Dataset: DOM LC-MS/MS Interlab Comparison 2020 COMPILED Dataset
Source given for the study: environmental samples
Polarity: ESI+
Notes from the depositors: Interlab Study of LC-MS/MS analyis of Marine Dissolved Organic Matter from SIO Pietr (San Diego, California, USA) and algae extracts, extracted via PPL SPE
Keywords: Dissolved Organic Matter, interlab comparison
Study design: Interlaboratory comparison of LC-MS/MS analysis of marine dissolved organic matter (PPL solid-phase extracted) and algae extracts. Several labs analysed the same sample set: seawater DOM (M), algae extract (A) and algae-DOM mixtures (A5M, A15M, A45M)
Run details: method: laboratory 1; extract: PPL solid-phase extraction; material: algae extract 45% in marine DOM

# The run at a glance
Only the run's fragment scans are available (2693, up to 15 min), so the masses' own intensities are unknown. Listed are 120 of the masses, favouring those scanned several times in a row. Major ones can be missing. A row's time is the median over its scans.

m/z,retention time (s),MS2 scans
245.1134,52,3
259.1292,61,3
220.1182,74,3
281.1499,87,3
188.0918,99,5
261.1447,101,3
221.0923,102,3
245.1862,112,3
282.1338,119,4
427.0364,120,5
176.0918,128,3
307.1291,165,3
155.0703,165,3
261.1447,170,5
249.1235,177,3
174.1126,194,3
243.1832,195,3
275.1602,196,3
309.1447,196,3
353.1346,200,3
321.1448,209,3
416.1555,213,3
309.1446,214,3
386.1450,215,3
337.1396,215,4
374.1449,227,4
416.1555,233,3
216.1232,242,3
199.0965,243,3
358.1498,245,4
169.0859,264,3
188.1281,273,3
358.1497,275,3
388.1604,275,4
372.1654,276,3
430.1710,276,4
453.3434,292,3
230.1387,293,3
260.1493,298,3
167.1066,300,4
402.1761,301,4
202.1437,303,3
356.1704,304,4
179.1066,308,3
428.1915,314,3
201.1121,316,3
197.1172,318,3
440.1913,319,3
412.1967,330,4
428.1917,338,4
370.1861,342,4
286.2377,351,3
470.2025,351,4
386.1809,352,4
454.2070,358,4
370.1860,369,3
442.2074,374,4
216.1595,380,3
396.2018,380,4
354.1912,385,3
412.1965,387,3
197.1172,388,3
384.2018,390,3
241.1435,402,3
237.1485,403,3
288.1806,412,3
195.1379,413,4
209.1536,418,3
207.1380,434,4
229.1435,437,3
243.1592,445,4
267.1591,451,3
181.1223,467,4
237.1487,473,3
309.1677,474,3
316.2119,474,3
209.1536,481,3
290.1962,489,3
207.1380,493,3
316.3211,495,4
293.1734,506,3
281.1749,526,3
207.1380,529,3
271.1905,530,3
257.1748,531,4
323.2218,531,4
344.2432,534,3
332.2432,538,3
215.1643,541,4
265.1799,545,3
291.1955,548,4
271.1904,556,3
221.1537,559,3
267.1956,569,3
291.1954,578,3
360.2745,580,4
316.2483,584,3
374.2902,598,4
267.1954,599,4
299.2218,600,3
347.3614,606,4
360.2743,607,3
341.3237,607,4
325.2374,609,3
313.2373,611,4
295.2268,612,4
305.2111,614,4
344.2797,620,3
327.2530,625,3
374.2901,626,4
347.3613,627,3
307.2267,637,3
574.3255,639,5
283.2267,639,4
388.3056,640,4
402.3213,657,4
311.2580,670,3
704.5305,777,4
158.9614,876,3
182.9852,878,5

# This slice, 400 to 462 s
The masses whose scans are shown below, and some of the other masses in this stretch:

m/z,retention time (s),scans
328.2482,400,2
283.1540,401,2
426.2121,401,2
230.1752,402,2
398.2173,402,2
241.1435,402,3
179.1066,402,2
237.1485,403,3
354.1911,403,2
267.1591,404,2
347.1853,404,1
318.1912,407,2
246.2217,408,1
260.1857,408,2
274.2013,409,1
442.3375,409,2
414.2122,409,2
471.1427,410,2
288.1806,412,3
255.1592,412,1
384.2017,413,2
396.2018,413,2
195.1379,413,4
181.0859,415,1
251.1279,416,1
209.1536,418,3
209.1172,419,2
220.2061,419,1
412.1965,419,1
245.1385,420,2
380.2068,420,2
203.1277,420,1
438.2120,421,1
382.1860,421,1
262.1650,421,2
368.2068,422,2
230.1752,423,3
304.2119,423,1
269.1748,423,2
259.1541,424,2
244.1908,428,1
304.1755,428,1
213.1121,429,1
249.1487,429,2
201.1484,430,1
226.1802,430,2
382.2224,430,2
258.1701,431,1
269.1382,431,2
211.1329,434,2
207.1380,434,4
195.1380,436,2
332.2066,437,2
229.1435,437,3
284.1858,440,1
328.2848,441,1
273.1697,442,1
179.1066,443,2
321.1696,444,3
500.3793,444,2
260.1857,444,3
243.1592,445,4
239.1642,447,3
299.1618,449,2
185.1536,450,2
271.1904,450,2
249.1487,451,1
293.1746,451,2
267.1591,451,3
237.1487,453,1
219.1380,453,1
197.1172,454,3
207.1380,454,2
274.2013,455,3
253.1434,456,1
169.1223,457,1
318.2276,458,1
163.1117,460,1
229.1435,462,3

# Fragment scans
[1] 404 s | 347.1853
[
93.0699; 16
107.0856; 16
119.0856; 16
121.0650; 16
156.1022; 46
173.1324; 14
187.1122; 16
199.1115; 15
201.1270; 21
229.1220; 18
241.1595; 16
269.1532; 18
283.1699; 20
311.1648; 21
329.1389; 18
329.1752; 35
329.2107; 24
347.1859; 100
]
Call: Composition C20H27O5+; not identified further.
Fragment ions:
- 347.1859: C20H27O5+ (precursor)
- 329.1752: C20H25O4+ (loss of H2O)
- 311.1648: C20H23O3+ (loss of 2 H2O)
- 283.1699: C19H23O2+ (loss of CH2O2 + H2O)
- 269.1532: C18H21O2+ (loss of C2H6O3)
- 241.1595: C17H21O+ (loss of C3H6O4)
- 229.1220: C15H17O2+ (loss of C5H10O3)
- 201.1270: C14H17O+ (loss of C6H10O4)
- 199.1115: C14H15O+ (loss of C6H12O4)
- 187.1122: C13H15O+ (loss of C7H12O4)
- 173.1324: C13H17+ (loss of C7H10O5)
- 121.0650: C8H9O+
- 119.0856: C9H11+
- 107.0856: C8H11+
- 93.0699: C7H9+

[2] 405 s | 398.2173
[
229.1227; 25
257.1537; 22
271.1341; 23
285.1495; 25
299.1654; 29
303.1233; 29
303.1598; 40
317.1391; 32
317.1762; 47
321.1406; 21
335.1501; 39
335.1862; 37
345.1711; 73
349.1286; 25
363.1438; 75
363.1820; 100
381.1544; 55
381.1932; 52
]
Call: Likely formula C20H28O7 ([M+NH4]+, ion C20H32NO7+).

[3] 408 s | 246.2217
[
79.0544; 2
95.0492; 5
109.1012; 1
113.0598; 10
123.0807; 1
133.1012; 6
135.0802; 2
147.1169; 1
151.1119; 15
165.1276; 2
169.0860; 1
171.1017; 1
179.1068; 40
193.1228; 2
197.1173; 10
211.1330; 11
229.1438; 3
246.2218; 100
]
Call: Low-mass fragments fit 133.1012 C10H13+, 79.0544 C6H7+.

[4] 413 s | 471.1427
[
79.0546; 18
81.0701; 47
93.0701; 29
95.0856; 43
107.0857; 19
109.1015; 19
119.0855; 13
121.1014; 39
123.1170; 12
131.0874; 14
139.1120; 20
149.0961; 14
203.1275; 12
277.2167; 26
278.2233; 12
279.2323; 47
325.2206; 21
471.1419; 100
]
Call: Low-mass fragments fit 149.0961 C10H13O+, 139.1120 C9H15O+, 123.1170 C9H15+, 119.0855 C9H11+, 109.1015 C8H13+, 107.0857 C8H11+, 95.0856 C7H11+, 93.0701 C7H9+, 81.0701 C6H9+, 79.0546 C6H7+.

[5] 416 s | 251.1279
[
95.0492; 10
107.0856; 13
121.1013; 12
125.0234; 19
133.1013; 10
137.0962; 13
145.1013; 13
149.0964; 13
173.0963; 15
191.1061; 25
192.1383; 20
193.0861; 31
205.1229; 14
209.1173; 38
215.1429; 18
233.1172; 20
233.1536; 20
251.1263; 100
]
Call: Mass differences fit H2O to 233.1172, C2H2O to 209.1173, CH2O2 to 205.1229, C2H4O2 to 191.1061. Low-mass fragments fit 149.0964 C10H13O+, 145.1013 C11H13+, 137.0962 C9H13O+, 133.1013 C10H13+, 125.0234 C6H5O3+, 107.0856 C8H11+, 95.0492 C6H7O+.

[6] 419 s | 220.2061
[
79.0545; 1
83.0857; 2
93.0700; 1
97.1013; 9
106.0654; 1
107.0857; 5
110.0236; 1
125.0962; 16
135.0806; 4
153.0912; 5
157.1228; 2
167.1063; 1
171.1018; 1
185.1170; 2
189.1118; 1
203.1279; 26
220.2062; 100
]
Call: Low-mass fragments fit 107.0857 C8H11+, 97.1013 C7H13+, 83.0857 C6H11+.

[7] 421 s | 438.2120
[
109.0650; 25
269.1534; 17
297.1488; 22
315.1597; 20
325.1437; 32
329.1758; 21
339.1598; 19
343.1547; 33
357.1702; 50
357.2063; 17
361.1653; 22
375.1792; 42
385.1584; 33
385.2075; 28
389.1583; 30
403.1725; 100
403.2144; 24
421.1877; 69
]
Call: Likely formula C22H28O8 ([M+NH4]+, ion C22H32NO8+).
Fragment ions:
- 361.1653: C20H25O6+ (loss of C2H7NO2)
- 357.1702: C21H25O5+
- 343.1547: C20H23O5+
- 339.1598: C21H23O4+
- 329.1758: C20H25O4+ (loss of C2H7NO4)
- 325.1437: C20H21O4+
- 315.1597: C19H23O4+ (loss of C3H9NO4)
- 297.1488: C19H21O3+
- 269.1534: C18H21O2+ (loss of C4H11NO6)
- 109.0650: C7H9O+

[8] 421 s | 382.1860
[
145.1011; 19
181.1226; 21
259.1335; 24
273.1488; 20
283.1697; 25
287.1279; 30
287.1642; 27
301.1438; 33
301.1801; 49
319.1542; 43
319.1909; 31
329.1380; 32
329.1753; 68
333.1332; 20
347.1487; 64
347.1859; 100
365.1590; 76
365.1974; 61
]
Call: Likely formula C19H24O7 ([M+NH4]+, ion C19H28NO7+).
Fragment ions:
- 365.1590: C19H25O7+ (loss of NH3)
- 347.1487: C19H23O6+ (loss of H2O + NH3)
- 333.1332: C18H21O6+
- 329.1380: C19H21O5+ (loss of 2 H2O + NH3)
- 319.1542: C18H23O5+ (loss of CH5NO2)
- 301.1438: C18H21O4+
- 287.1642: C18H23O3+ (loss of CH5NO4)
- 287.1279: C17H19O4+
- 273.1488: C17H21O3+ (loss of C2H7NO4)
- 259.1335: C16H19O3+ (loss of C3H9NO4)
- 181.1226: C11H17O2+
- 145.1011: C11H13+

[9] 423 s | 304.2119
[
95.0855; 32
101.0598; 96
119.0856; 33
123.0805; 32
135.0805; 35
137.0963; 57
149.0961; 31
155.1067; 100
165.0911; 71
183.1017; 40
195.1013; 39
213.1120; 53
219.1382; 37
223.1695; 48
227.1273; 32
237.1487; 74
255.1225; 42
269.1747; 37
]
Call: Likely formula C15H26O5 ([M+NH4]+, ion C15H30NO5+).
Fragment ions:
- 269.1747: C15H25O4+ (loss of H2O + NH3)
- 237.1487: C14H21O3+
- 227.1273: C12H19O4+
- 223.1695: C14H23O2+
- 219.1382: C14H19O2+
- 165.0911: C10H13O2+
- 155.1067: C9H15O2+ (loss of C6H15NO3)
- 149.0961: C10H13O+
- 137.0963: C9H13O+
- 135.0805: C9H11O+
- 123.0805: C8H11O+
- 119.0856: C9H11+
- 101.0598: C5H9O2+
- 95.0855: C7H11+

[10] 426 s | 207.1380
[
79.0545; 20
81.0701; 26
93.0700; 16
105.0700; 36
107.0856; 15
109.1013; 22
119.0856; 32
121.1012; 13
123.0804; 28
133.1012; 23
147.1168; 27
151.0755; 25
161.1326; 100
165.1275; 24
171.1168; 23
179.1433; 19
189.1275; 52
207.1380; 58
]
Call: Composition C13H19O2+; not identified further.
Fragment ions:
- 207.1380: C13H19O2+ (precursor)
- 189.1275: C13H17O+ (loss of H2O)
- 179.1433: C12H19O+ (loss of CO)
- 171.1168: C13H15+ (loss of 2 H2O)
- 165.1275: C11H17O+ (loss of C2H2O)
- 161.1326: C12H17+ (loss of CH2O2)
- 151.0755: C9H11O2+ (loss of C4H8)
- 147.1168: C11H15+ (loss of C2H4O2)
- 133.1012: C10H13+ (loss of C3H6O2)
- 123.0804: C8H11O+ (loss of C5H8O)
- 119.0856: C9H11+ (loss of C4H8O2)
- 109.1013: C8H13+ (loss of C5H6O2)
- 107.0856: C8H11+ (loss of C5H8O2)
- 105.0700: C8H9+ (loss of C5H10O2)
- 93.0700: C7H9+ (loss of C6H10O2)
- 81.0701: C6H9+ (loss of C7H10O2)
- 79.0545: C6H7+ (loss of C7H12O2)

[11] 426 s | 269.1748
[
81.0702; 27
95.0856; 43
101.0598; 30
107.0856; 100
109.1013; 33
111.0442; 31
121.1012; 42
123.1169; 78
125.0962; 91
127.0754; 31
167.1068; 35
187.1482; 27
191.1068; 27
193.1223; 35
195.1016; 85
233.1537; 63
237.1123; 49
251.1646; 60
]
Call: Elutes with scan 9, and the two masses fit one molecule, C15H26O5, as [M+NH4]+ there and [M+H-H2O]+ here. So this ion is probably C15H25O4+.
Fragment ions:
- 251.1646: C15H23O3+ (loss of H2O)
- 233.1537: C15H21O2+ (loss of 2 H2O)
- 195.1016: C11H15O3+ (loss of C4H10O)
- 193.1223: C12H17O2+ (loss of C3H8O2)
- 191.1068: C12H15O2+
- 187.1482: C14H19+
- 167.1068: C10H15O2+ (loss of C5H10O2)
- 127.0754: C7H11O2+ (loss of C8H14O2)
- 125.0962: C8H13O+ (loss of C7H12O3)
- 123.1169: C9H15+ (loss of C6H10O4)
- 111.0442: C6H7O2+ (loss of C9H18O2)
- 109.1013: C8H13+ (loss of C7H12O4)
- 107.0856: C8H11+ (loss of C7H14O4)
- 101.0598: C5H9O2+ (loss of C10H16O2)
- 95.0856: C7H11+ (loss of C8H14O4)
- 81.0702: C6H9+ (loss of C9H16O4)

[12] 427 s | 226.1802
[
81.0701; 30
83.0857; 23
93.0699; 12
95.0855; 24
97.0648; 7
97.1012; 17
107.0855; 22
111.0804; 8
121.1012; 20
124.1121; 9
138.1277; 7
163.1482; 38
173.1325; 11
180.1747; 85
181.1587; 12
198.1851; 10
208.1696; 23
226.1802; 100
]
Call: Level 3: related to the [M+H-H2O]+ ion of Brassylic acid, O=C(O)CCCCCCCCCCCC(=O)O, with +HN -O (-0.9840 Da). Ion formula C13H24NO2+. Suggests O replaced by NH (such as acid to amide). The link is tentative.
Fragment ions:
- 226.1802: C13H24NO2+ (precursor)
- 208.1696: C13H22NO+ (loss of H2O)
- 181.1587: C12H21O+ (loss of CH3NO)
- 180.1747: C12H22N+ (loss of CH2O2)
- 173.1325: C13H17+ (loss of 2 H2O + NH3)
- 163.1482: C12H19+ (loss of CH5NO2)
- 138.1277: C9H16N+ (loss of C4H8O2)
- 124.1121: C8H14N+ (loss of C5H10O2)
- 111.0804: C7H11O+ (loss of C6H13NO)
- 107.0855: C8H11+ (loss of C5H13NO2)
- 97.1012: C7H13+ (loss of C6H11NO2)
- 97.0648: C6H9O+ (loss of C7H15NO)
- 95.0855: C7H11+ (loss of C6H13NO2)
- 93.0699: C7H9+ (loss of C6H15NO2)
- 83.0857: C6H11+ (loss of C7H13NO2)
- 81.0701: C6H9+ (loss of C7H15NO2)

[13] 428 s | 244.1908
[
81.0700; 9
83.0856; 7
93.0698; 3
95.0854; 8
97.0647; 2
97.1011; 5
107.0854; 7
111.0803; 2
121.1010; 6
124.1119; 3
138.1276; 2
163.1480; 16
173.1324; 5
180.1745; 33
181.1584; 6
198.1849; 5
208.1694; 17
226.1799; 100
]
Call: Likely formula C13H25NO3 ([M+H]+, ion C13H26NO3+). Class: Fatty Acyls.
Ranked candidates for C13H25NO3 [M+H]+:
- 13-amino-13-oxotridecanoic acid, NC(=O)CCCCCCCCCCCC(=O)O (in silico) 0.21
- other 0.79
Fragment ions:
- 226.1799: C13H24NO2+ (loss of H2O)
- 208.1694: C13H22NO+ (loss of 2 H2O)
- 198.1849: C12H24NO+ (loss of CH2O2)
- 181.1584: C12H21O+ (loss of CH5NO2)
- 180.1745: C12H22N+ (loss of CH2O2 + H2O)
- 173.1324: C13H17+
- 163.1480: C12H19+
- 107.0854: C8H11+
- 97.1011: C7H13+ (loss of C6H13NO3)
- 95.0854: C7H11+ (loss of C6H15NO3)
- 83.0856: C6H11+ (loss of C7H15NO3)
- 81.0700: C6H9+ (loss of C7H17NO3)

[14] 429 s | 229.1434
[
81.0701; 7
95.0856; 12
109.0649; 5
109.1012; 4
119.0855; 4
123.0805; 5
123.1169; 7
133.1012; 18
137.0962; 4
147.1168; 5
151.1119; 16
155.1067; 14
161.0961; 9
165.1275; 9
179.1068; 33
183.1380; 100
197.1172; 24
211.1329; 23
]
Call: Likely formula C12H20O4 ([M+H]+, ion C12H21O4+).
Fragment ions:
- 211.1329: C12H19O3+ (loss of H2O)
- 197.1172: C11H17O3+ (loss of CH4O)
- 183.1380: C11H19O2+ (loss of CH2O2)
- 179.1068: C11H15O2+
- 165.1275: C11H17O+ (loss of CH2O2 + H2O)
- 161.0961: C11H13O+
- 155.1067: C9H15O2+ (loss of C3H6O2)
- 151.1119: C10H15O+ (loss of C2H6O3)
- 147.1168: C11H15+
- 137.0962: C9H13O+ (loss of C3H8O3)
- 133.1012: C10H13+
- 123.1169: C9H15+ (loss of C3H6O4)
- 123.0805: C8H11O+ (loss of C4H10O3)
- 119.0855: C9H11+
- 109.1012: C8H13+ (loss of C4H8O4)
- 109.0649: C7H9O+ (loss of C5H12O3)
- 95.0856: C7H11+ (loss of C5H10O4)
- 81.0701: C6H9+ (loss of C6H12O4)

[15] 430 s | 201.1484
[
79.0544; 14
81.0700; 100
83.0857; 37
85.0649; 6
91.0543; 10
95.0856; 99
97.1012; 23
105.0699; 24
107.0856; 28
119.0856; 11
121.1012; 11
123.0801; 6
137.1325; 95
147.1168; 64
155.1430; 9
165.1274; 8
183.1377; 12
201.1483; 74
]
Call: Likely formula C11H20O3 ([M+H]+, ion C11H21O3+).
Ranked candidates for C11H20O3 [M+H]+:
- 9-acetyl pelargonic acid, CC(=O)CCCCCCCCC(=O)O 0.14
- other 0.86
Fragment ions:
- 201.1483: C11H21O3+ (precursor)
- 183.1377: C11H19O2+ (loss of H2O)
- 165.1274: C11H17O+ (loss of 2 H2O)
- 155.1430: C10H19O+ (loss of CH2O2)
- 147.1168: C11H15+ (loss of 3 H2O)
- 137.1325: C10H17+ (loss of CH2O2 + H2O)
- 123.0801: C8H11O+
- 119.0856: C9H11+
- 107.0856: C8H11+
- 105.0699: C8H9+
- 97.1012: C7H13+ (loss of C4H8O3)
- 95.0856: C7H11+ (loss of C4H10O3)
- 91.0543: C7H7+
- 85.0649: C5H9O+ (loss of C6H12O2)
- 83.0857: C6H11+ (loss of C5H10O3)
- 81.0700: C6H9+ (loss of C5H12O3)
- 79.0544: C6H7+

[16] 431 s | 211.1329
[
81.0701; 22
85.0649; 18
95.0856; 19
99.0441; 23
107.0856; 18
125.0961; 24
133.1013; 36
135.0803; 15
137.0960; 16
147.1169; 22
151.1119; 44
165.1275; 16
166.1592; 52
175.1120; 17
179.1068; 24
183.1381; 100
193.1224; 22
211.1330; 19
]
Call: Composition C12H19O3+; not identified further.
Fragment ions:
- 211.1330: C12H19O3+ (precursor)
- 193.1224: C12H17O2+ (loss of H2O)
- 183.1381: C11H19O2+ (loss of CO)
- 179.1068: C11H15O2+ (loss of CH4O)
- 175.1120: C12H15O+ (loss of 2 H2O)
- 165.1275: C11H17O+ (loss of CH2O2)
- 151.1119: C10H15O+ (loss of C2H4O2)
- 147.1169: C11H15+ (loss of CH2O2 + H2O)
- 137.0960: C9H13O+ (loss of C3H6O2)
- 135.0803: C9H11O+ (loss of C3H8O2)
- 133.1013: C10H13+ (loss of C2H6O3)
- 125.0961: C8H13O+ (loss of C4H6O2)
- 107.0856: C8H11+ (loss of C4H8O3)
- 99.0441: C5H7O2+ (loss of C7H12O)
- 95.0856: C7H11+ (loss of C5H8O3)
- 85.0649: C5H9O+ (loss of C7H10O2)
- 81.0701: C6H9+ (loss of C6H10O3)

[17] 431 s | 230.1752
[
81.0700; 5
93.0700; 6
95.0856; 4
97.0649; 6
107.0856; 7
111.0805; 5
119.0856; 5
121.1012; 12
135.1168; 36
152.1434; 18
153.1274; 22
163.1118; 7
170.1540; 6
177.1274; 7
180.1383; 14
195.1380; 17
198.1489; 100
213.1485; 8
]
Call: Composition C12H24NO3+; not identified further. Class: Fatty Acyls.
Fragment ions:
- 213.1485: C12H21O3+ (loss of NH3)
- 198.1489: C11H20NO2+ (loss of CH4O)
- 195.1380: C12H19O2+ (loss of H2O + NH3)
- 180.1383: C11H18NO+
- 177.1274: C12H17O+ (loss of 2 H2O + NH3)
- 170.1540: C10H20NO+ (loss of C2H4O2)
- 163.1118: C11H15O+
- 153.1274: C10H17O+ (loss of C2H7NO2)
- 152.1434: C10H18N+ (loss of C2H6O3)
- 135.1168: C10H15+
- 119.0856: C9H11+
- 111.0805: C7H11O+ (loss of C5H13NO2)
- 107.0856: C8H11+
- 97.0649: C6H9O+ (loss of C6H15NO2)
- 95.0856: C7H11+ (loss of C5H13NO3)
- 93.0700: C7H9+
- 81.0700: C6H9+ (loss of C6H15NO3)

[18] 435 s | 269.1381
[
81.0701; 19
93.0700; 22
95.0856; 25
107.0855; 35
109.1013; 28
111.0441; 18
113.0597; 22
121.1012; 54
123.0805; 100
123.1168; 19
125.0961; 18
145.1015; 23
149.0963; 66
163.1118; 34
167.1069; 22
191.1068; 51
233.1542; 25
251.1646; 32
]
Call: Composition C14H21O5+; not identified further.
Fragment ions:
- 191.1068: C12H15O2+ (loss of C2H6O3)
- 167.1069: C10H15O2+ (loss of C4H6O3)
- 163.1118: C11H15O+ (loss of C3H6O4)
- 149.0963: C10H13O+ (loss of C4H8O4)
- 145.1015: C11H13+ (loss of C3H8O5)
- 125.0961: C8H13O+ (loss of C6H8O4)
- 123.1168: C9H15+ (loss of C5H6O5)
- 123.0805: C8H11O+ (loss of C6H10O4)
- 113.0597: C6H9O2+ (loss of C8H12O3)
- 111.0441: C6H7O2+ (loss of C8H14O3)
- 109.1013: C8H13+ (loss of C6H8O5)
- 107.0855: C8H11+ (loss of C6H10O5)
- 95.0856: C7H11+ (loss of C7H10O5)
- 93.0700: C7H9+ (loss of C7H12O5)
- 81.0701: C6H9+ (loss of C8H12O5)

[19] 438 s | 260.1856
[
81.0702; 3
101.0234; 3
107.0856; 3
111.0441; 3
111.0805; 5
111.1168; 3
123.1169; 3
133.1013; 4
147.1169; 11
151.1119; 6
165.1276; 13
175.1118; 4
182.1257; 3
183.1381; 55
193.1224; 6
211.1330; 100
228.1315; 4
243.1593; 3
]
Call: Composition C13H26NO4+; not identified further.
Fragment ions:
- 211.1330: C12H19O3+
- 193.1224: C12H17O2+
- 183.1381: C11H19O2+ (loss of C2H7NO2)
- 165.1276: C11H17O+
- 151.1119: C10H15O+
- 147.1169: C11H15+
- 111.0805: C7H11O+ (loss of C6H15NO3)

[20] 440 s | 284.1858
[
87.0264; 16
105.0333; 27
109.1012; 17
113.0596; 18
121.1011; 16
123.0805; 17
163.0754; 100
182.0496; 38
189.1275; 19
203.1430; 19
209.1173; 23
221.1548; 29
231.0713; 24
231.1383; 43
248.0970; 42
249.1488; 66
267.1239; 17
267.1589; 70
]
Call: Likely formula C15H22O4 ([M+NH4]+, ion C15H26NO4+).
Fragment ions:
- 267.1589: C15H23O4+ (loss of NH3)
- 249.1488: C15H21O3+ (loss of H2O + NH3)
- 231.1383: C15H19O2+ (loss of 2 H2O + NH3)
- 209.1173: C12H17O3+ (loss of C3H9NO)
- 203.1430: C14H19O+
- 189.1275: C13H17O+
- 123.0805: C8H11O+ (loss of C7H15NO3)
- 113.0596: C6H9O2+ (loss of C9H17NO2)
- 109.1012: C8H13+ (loss of C7H13NO4)
- 105.0333: C7H5O+

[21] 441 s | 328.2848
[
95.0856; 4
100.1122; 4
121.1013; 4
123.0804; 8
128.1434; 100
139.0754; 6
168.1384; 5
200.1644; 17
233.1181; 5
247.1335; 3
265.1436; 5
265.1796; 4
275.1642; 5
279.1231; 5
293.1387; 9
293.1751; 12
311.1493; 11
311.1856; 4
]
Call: Tentative composition C19H38NO3+.
Fragment ions:
- 200.1644: C11H22NO2+ (loss of C8H16O)
- 168.1384: C10H18NO+ (loss of C9H20O2)
- 139.0754: C8H11O2+
- 128.1434: C8H18N+
- 123.0804: C8H11O+
- 100.1122: C6H14N+

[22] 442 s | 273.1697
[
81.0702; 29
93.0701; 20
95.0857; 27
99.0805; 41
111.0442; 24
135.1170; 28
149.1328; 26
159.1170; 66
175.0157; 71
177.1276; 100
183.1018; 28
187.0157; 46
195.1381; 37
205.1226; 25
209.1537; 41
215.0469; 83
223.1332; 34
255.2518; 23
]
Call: A weak lead: FA 13:2;O3 methyl ester, C14H24O5, [M+H]+.
Fragment ions:
- 223.1332: C13H19O3+
- 209.1537: C13H21O2+ (loss of CH2O2 + H2O)
- 205.1226: C13H17O2+
- 195.1381: C12H19O2+ (loss of C2H6O3)
- 183.1018: C10H15O3+ (loss of C4H10O2)
- 177.1276: C12H17O+
- 159.1170: C12H15+
- 149.1328: C11H17+ (loss of C3H8O5)
- 135.1170: C10H15+ (loss of C4H10O5)
- 111.0442: C6H7O2+ (loss of C8H18O3)
- 99.0805: C6H11O+ (loss of C8H14O4)
- 95.0857: C7H11+ (loss of C7H14O5)
- 93.0701: C7H9+ (loss of C7H16O5)
- 81.0702: C6H9+ (loss of C8H16O5)

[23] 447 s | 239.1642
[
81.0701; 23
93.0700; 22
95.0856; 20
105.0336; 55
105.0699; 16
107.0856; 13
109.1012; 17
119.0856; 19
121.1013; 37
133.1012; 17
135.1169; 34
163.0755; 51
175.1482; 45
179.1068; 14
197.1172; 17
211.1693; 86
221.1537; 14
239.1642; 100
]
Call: Composition C14H23O3+; not identified further.
Fragment ions:
- 239.1642: C14H23O3+ (precursor)
- 221.1537: C14H21O2+ (loss of H2O)
- 211.1693: C13H23O2+ (loss of CO)
- 197.1172: C11H17O3+ (loss of C3H6)
- 179.1068: C11H15O2+ (loss of C3H8O)
- 175.1482: C13H19+ (loss of CH2O2 + H2O)
- 135.1169: C10H15+ (loss of C4H8O3)
- 133.1012: C10H13+ (loss of C4H10O3)
- 119.0856: C9H11+ (loss of C5H12O3)
- 109.1012: C8H13+ (loss of C6H10O3)
- 107.0856: C8H11+ (loss of C6H12O3)
- 105.0699: C8H9+ (loss of C6H14O3)
- 105.0336: C7H5O+
- 95.0856: C7H11+ (loss of C7H12O3)
- 93.0700: C7H9+ (loss of C7H14O3)
- 81.0701: C6H9+ (loss of C8H14O3)

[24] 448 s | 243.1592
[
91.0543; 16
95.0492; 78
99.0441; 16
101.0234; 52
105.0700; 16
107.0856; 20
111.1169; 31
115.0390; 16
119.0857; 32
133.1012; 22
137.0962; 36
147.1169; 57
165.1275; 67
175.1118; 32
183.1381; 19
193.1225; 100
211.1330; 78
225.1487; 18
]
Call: Composition C13H23O4+; not identified further.
Fragment ions:
- 225.1487: C13H21O3+ (loss of H2O)
- 211.1330: C12H19O3+ (loss of CH4O)
- 193.1225: C12H17O2+
- 183.1381: C11H19O2+ (loss of C2H4O2)
- 175.1118: C12H15O+
- 165.1275: C11H17O+ (loss of C2H6O3)
- 147.1169: C11H15+
- 137.0962: C9H13O+ (loss of C4H10O3)
- 133.1012: C10H13+
- 119.0857: C9H11+
- 115.0390: C5H7O3+ (loss of C8H16O)
- 111.1169: C8H15+ (loss of C5H8O4)
- 107.0856: C8H11+ (loss of C5H12O4)
- 105.0700: C8H9+
- 101.0234: C4H5O3+ (loss of C9H18O)
- 99.0441: C5H7O2+ (loss of C8H16O2)
- 95.0492: C6H7O+ (loss of C7H16O3)
- 91.0543: C7H7+

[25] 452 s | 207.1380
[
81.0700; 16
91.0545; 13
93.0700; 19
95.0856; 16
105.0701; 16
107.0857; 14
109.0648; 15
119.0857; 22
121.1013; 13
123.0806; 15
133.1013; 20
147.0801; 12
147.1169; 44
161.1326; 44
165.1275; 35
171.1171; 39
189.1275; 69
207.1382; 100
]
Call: Composition C13H19O2+; not identified further.
Fragment ions:
- 207.1382: C13H19O2+ (precursor)
- 189.1275: C13H17O+ (loss of H2O)
- 171.1171: C13H15+ (loss of 2 H2O)
- 165.1275: C11H17O+ (loss of C2H2O)
- 161.1326: C12H17+ (loss of CH2O2)
- 147.1169: C11H15+ (loss of C2H4O2)
- 147.0801: C10H11O+ (loss of C3H8O)
- 133.1013: C10H13+ (loss of C3H6O2)
- 123.0806: C8H11O+ (loss of C5H8O)
- 119.0857: C9H11+ (loss of C4H8O2)
- 109.0648: C7H9O+ (loss of C6H10O)
- 107.0857: C8H11+ (loss of C5H8O2)
- 105.0701: C8H9+ (loss of C5H10O2)
- 95.0856: C7H11+ (loss of C6H8O2)
- 93.0700: C7H9+ (loss of C6H10O2)
- 91.0545: C7H7+ (loss of C6H12O2)
- 81.0700: C6H9+ (loss of C7H10O2)

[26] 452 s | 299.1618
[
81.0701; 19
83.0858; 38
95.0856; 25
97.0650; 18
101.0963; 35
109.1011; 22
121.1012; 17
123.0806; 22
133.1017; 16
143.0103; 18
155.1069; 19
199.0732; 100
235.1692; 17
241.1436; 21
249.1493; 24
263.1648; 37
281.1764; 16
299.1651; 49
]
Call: Likely Bis(2-butoxyethyl) hydrogen phosphate, CCCCOCCOP(=O)(O)OCCOCCCC or a close isomer (C12H27O6P, [M+H]+). Class: Organic phosphoric acids and derivatives. A better scan would help confirm this.
Ranked candidates for C12H27O6P [M+H]+:
- Bis(2-butoxyethyl) hydrogen phosphate, CCCCOCCOP(=O)(O)OCCOCCCC 0.23
- other 0.77
Fragment ions:
- 299.1651: C12H28O6P+ (precursor)
- 199.0732: C6H16O5P+ (loss of C6H12O)
- 155.1069: C9H15O2+
- 143.0103: C2H8O5P+ (loss of C10H20O)
- 133.1017: C10H13+
- 123.0806: C8H11O+
- 109.1011: C8H13+
- 101.0963: C6H13O+ (loss of C6H15O5P)
- 97.0650: C6H9O+
- 95.0856: C7H11+
- 83.0858: C6H11+
- 81.0701: C6H9+

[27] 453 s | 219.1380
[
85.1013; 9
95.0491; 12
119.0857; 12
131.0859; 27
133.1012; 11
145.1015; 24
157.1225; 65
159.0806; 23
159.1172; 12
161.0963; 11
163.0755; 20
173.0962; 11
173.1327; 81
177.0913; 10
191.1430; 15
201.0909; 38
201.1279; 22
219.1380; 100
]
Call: Composition C14H19O2+; not identified further.
Fragment ions:
- 219.1380: C14H19O2+ (precursor)
- 201.1279: C14H17O+ (loss of H2O)
- 191.1430: C13H19O+ (loss of CO)
- 177.0913: C11H13O2+ (loss of C3H6)
- 173.1327: C13H17+ (loss of CH2O2)
- 173.0962: C12H13O+ (loss of C2H6O)
- 163.0755: C10H11O2+ (loss of C4H8)
- 161.0963: C11H13O+ (loss of C3H6O)
- 159.1172: C12H15+ (loss of C2H4O2)
- 159.0806: C11H11O+ (loss of C3H8O)
- 145.1015: C11H13+ (loss of C3H6O2)
- 133.1012: C10H13+ (loss of C4H6O2)
- 131.0859: C10H11+ (loss of C4H8O2)
- 119.0857: C9H11+ (loss of C5H8O2)
- 95.0491: C6H7O+ (loss of C8H12O)
- 85.1013: C6H13+ (loss of C8H6O2)

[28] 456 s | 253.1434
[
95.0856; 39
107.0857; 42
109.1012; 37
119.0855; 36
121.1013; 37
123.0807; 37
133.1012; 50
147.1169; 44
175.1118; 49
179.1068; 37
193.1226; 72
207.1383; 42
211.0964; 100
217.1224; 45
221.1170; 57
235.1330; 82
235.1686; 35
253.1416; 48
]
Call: Composition C14H21O4+; not identified further.
Fragment ions:
- 253.1416: C14H21O4+ (precursor)
- 235.1330: C14H19O3+ (loss of H2O)
- 221.1170: C13H17O3+ (loss of CH4O)
- 217.1224: C14H17O2+ (loss of 2 H2O)
- 211.0964: C11H15O4+ (loss of C3H6)
- 207.1383: C13H19O2+ (loss of CH2O2)
- 193.1226: C12H17O2+ (loss of C2H4O2)
- 179.1068: C11H15O2+ (loss of C3H6O2)
- 175.1118: C12H15O+ (loss of C2H6O3)
- 147.1169: C11H15+ (loss of C3H6O4)
- 133.1012: C10H13+ (loss of C4H8O4)
- 123.0807: C8H11O+ (loss of C6H10O3)
- 119.0855: C9H11+ (loss of C5H10O4)
- 109.1012: C8H13+ (loss of C6H8O4)
- 107.0857: C8H11+ (loss of C6H10O4)
- 95.0856: C7H11+ (loss of C7H10O4)

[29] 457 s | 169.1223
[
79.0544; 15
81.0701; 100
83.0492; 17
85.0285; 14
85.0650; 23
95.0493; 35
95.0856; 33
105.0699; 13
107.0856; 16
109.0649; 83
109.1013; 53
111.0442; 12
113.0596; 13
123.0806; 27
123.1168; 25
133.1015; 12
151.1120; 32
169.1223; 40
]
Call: Composition C10H17O2+; not identified further.
Fragment ions:
- 169.1223: C10H17O2+ (precursor)
- 151.1120: C10H15O+ (loss of H2O)
- 133.1015: C10H13+ (loss of 2 H2O)
- 123.1168: C9H15+ (loss of CH2O2)
- 123.0806: C8H11O+ (loss of C2H6O)
- 113.0596: C6H9O2+ (loss of C4H8)
- 111.0442: C6H7O2+ (loss of C4H10)
- 109.1013: C8H13+ (loss of C2H4O2)
- 109.0649: C7H9O+ (loss of C3H8O)
- 107.0856: C8H11+ (loss of C2H6O2)
- 105.0699: C8H9+
- 95.0856: C7H11+ (loss of C3H6O2)
- 95.0493: C6H7O+ (loss of C4H10O)
- 85.0650: C5H9O+ (loss of C5H8O)
- 85.0285: C4H5O2+ (loss of C6H12)
- 83.0492: C5H7O+ (loss of C5H10O)
- 81.0701: C6H9+ (loss of C4H8O2)
- 79.0544: C6H7+ (loss of C4H10O2)

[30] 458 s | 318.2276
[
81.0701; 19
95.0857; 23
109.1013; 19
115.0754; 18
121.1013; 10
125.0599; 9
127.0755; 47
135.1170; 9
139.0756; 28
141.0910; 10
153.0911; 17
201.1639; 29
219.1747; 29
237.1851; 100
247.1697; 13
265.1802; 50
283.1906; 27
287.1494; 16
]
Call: Composition C16H32NO5+; not identified further.
Fragment ions:
- 283.1906: C16H27O4+ (loss of H2O + NH3)
- 265.1802: C16H25O3+ (loss of 2 H2O + NH3)
- 247.1697: C16H23O2+
- 237.1851: C15H25O2+
- 219.1747: C15H23O+
- 201.1639: C15H21+
- 153.0911: C9H13O2+
- 141.0910: C8H13O2+ (loss of C8H19NO3)
- 139.0756: C8H11O2+
- 135.1170: C10H15+
- 127.0755: C7H11O2+ (loss of C9H21NO3)
- 125.0599: C7H9O2+
- 115.0754: C6H11O2+
- 109.1013: C8H13+
- 95.0857: C7H11+
- 81.0701: C6H9+

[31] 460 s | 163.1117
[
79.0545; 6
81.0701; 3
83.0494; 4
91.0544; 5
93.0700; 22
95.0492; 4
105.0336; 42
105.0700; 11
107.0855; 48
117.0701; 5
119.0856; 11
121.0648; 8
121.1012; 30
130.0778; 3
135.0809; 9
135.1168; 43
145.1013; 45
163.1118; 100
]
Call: Composition C11H15O+; not identified further.
Fragment ions:
- 163.1118: C11H15O+ (precursor)
- 145.1013: C11H13+ (loss of H2O)
- 135.1168: C10H15+ (loss of CO)
- 135.0809: C9H11O+ (loss of C2H4)
- 121.0648: C8H9O+ (loss of C3H6)
- 119.0856: C9H11+ (loss of C2H4O)
- 117.0701: C9H9+ (loss of C2H6O)
- 107.0855: C8H11+ (loss of C3H4O)
- 105.0700: C8H9+ (loss of C3H6O)
- 105.0336: C7H5O+ (loss of C4H10)
- 95.0492: C6H7O+ (loss of C5H8)
- 93.0700: C7H9+ (loss of C4H6O)
- 91.0544: C7H7+ (loss of C4H8O)
- 83.0494: C5H7O+ (loss of C6H8)
- 81.0701: C6H9+ (loss of C5H6O)
- 79.0545: C6H7+ (loss of C5H8O)

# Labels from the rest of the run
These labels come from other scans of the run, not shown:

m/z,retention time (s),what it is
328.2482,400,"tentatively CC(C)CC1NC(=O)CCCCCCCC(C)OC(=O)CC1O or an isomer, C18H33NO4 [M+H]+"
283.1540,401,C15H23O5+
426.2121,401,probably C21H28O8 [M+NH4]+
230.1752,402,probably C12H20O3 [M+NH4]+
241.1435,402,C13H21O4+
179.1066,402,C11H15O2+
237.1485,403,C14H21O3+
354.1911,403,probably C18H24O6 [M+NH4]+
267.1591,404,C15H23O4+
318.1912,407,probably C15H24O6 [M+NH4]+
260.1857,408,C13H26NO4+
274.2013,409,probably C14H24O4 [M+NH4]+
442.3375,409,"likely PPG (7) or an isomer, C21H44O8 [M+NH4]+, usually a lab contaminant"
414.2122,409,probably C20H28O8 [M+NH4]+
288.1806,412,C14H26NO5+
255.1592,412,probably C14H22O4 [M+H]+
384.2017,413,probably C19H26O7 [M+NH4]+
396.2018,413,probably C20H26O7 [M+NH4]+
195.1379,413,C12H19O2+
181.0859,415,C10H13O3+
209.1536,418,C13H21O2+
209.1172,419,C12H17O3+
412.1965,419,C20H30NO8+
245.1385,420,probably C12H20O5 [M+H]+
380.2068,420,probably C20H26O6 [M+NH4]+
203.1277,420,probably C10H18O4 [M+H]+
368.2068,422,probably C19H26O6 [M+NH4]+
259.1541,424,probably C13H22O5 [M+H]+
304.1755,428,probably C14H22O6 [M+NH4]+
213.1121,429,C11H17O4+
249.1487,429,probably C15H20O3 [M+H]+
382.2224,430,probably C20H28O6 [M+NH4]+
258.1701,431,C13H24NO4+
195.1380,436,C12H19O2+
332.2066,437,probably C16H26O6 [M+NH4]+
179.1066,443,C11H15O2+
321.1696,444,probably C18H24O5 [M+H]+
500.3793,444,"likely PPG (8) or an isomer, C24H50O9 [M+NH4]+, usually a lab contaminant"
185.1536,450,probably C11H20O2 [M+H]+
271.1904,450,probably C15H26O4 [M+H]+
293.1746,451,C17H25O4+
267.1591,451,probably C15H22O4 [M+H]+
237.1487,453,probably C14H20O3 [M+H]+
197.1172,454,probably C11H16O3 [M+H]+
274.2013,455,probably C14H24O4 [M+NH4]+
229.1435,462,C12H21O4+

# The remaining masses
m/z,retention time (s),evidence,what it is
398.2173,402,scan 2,probably C20H28O7 [M+NH4]+
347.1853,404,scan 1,C20H27O5+
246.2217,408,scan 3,unlabelled
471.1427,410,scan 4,unlabelled
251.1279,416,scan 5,unlabelled
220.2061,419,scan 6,unlabelled
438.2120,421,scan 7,probably C22H28O8 [M+NH4]+
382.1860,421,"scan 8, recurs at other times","probably C19H24O7 [M+NH4]+ (perhaps background, or a peak's tail)"
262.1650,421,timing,probably [M+NH4]+ of the molecule that gives 245.1385 (C12H20O5)
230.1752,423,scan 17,C12H24NO3+
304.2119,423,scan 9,probably C15H26O5 [M+NH4]+
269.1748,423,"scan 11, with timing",probably [M+H-H2O]+ of the molecule that gives 304.2119 (C15H26O5)
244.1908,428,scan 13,probably C13H25NO3 [M+H]+
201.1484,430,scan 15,probably C11H20O3 [M+H]+
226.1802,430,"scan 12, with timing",probably [M+H-H2O]+ of the molecule that gives 244.1908 (C13H25NO3)
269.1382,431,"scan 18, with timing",probably [M+H-H2O]+ of the molecule that gives 304.1755 (C14H22O6)
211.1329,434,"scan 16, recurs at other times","C12H19O3+ (perhaps background, or a peak's tail)"
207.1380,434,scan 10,C13H19O2+
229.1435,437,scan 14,probably C12H20O4 [M+H]+
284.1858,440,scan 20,probably C15H22O4 [M+NH4]+
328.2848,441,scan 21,tentatively C19H38NO3+
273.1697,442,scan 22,"tentatively FA 13:2;O3 methyl ester, C14H24O5 [M+H]+"
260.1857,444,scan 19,C13H26NO4+
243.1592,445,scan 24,C13H23O4+
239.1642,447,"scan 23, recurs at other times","C14H23O3+ (perhaps background, or a peak's tail)"
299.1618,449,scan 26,"likely Bis(2-butoxyethyl) hydrogen phosphate or an isomer, C12H27O6P [M+H]+, usually a lab contaminant"
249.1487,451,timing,probably [M+H-H2O]+ of the molecule that gives 267.1591 (C15H22O4)
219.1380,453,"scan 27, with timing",probably [M+H-H2O]+ of the molecule that gives 237.1487 (C14H20O3)
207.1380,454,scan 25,C13H19O2+
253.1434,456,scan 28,C14H21O4+
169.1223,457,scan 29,"C10H17O2+, in a PEG-type series, so probably a contaminant"
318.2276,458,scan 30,C16H32NO5+
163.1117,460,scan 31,C11H15O+

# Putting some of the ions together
- At 420 s, 2 masses probably come from one molecule, C12H20O5: 245.1385 [M+H]+ and 262.1650 [M+NH4]+.
- At 423 s, 2 masses probably come from one molecule, C15H26O5: 304.2119 [M+NH4]+ and 269.1748 [M+H-H2O]+.
- At 428 s, 2 masses probably come from one molecule, C13H25NO3: 244.1908 [M+H]+ and 226.1802 [M+H-H2O]+.
- At 428 s, 2 masses probably come from one molecule, C14H22O6: 304.1755 [M+NH4]+ and 269.1382 [M+H-H2O]+.
- At 451 s, 2 masses probably come from one molecule, C15H22O4: 267.1591 [M+H]+ and 249.1487 [M+H-H2O]+.
- At 453 s, 2 masses probably come from one molecule, C14H20O3: 237.1487 [M+H]+ and 219.1380 [M+H-H2O]+.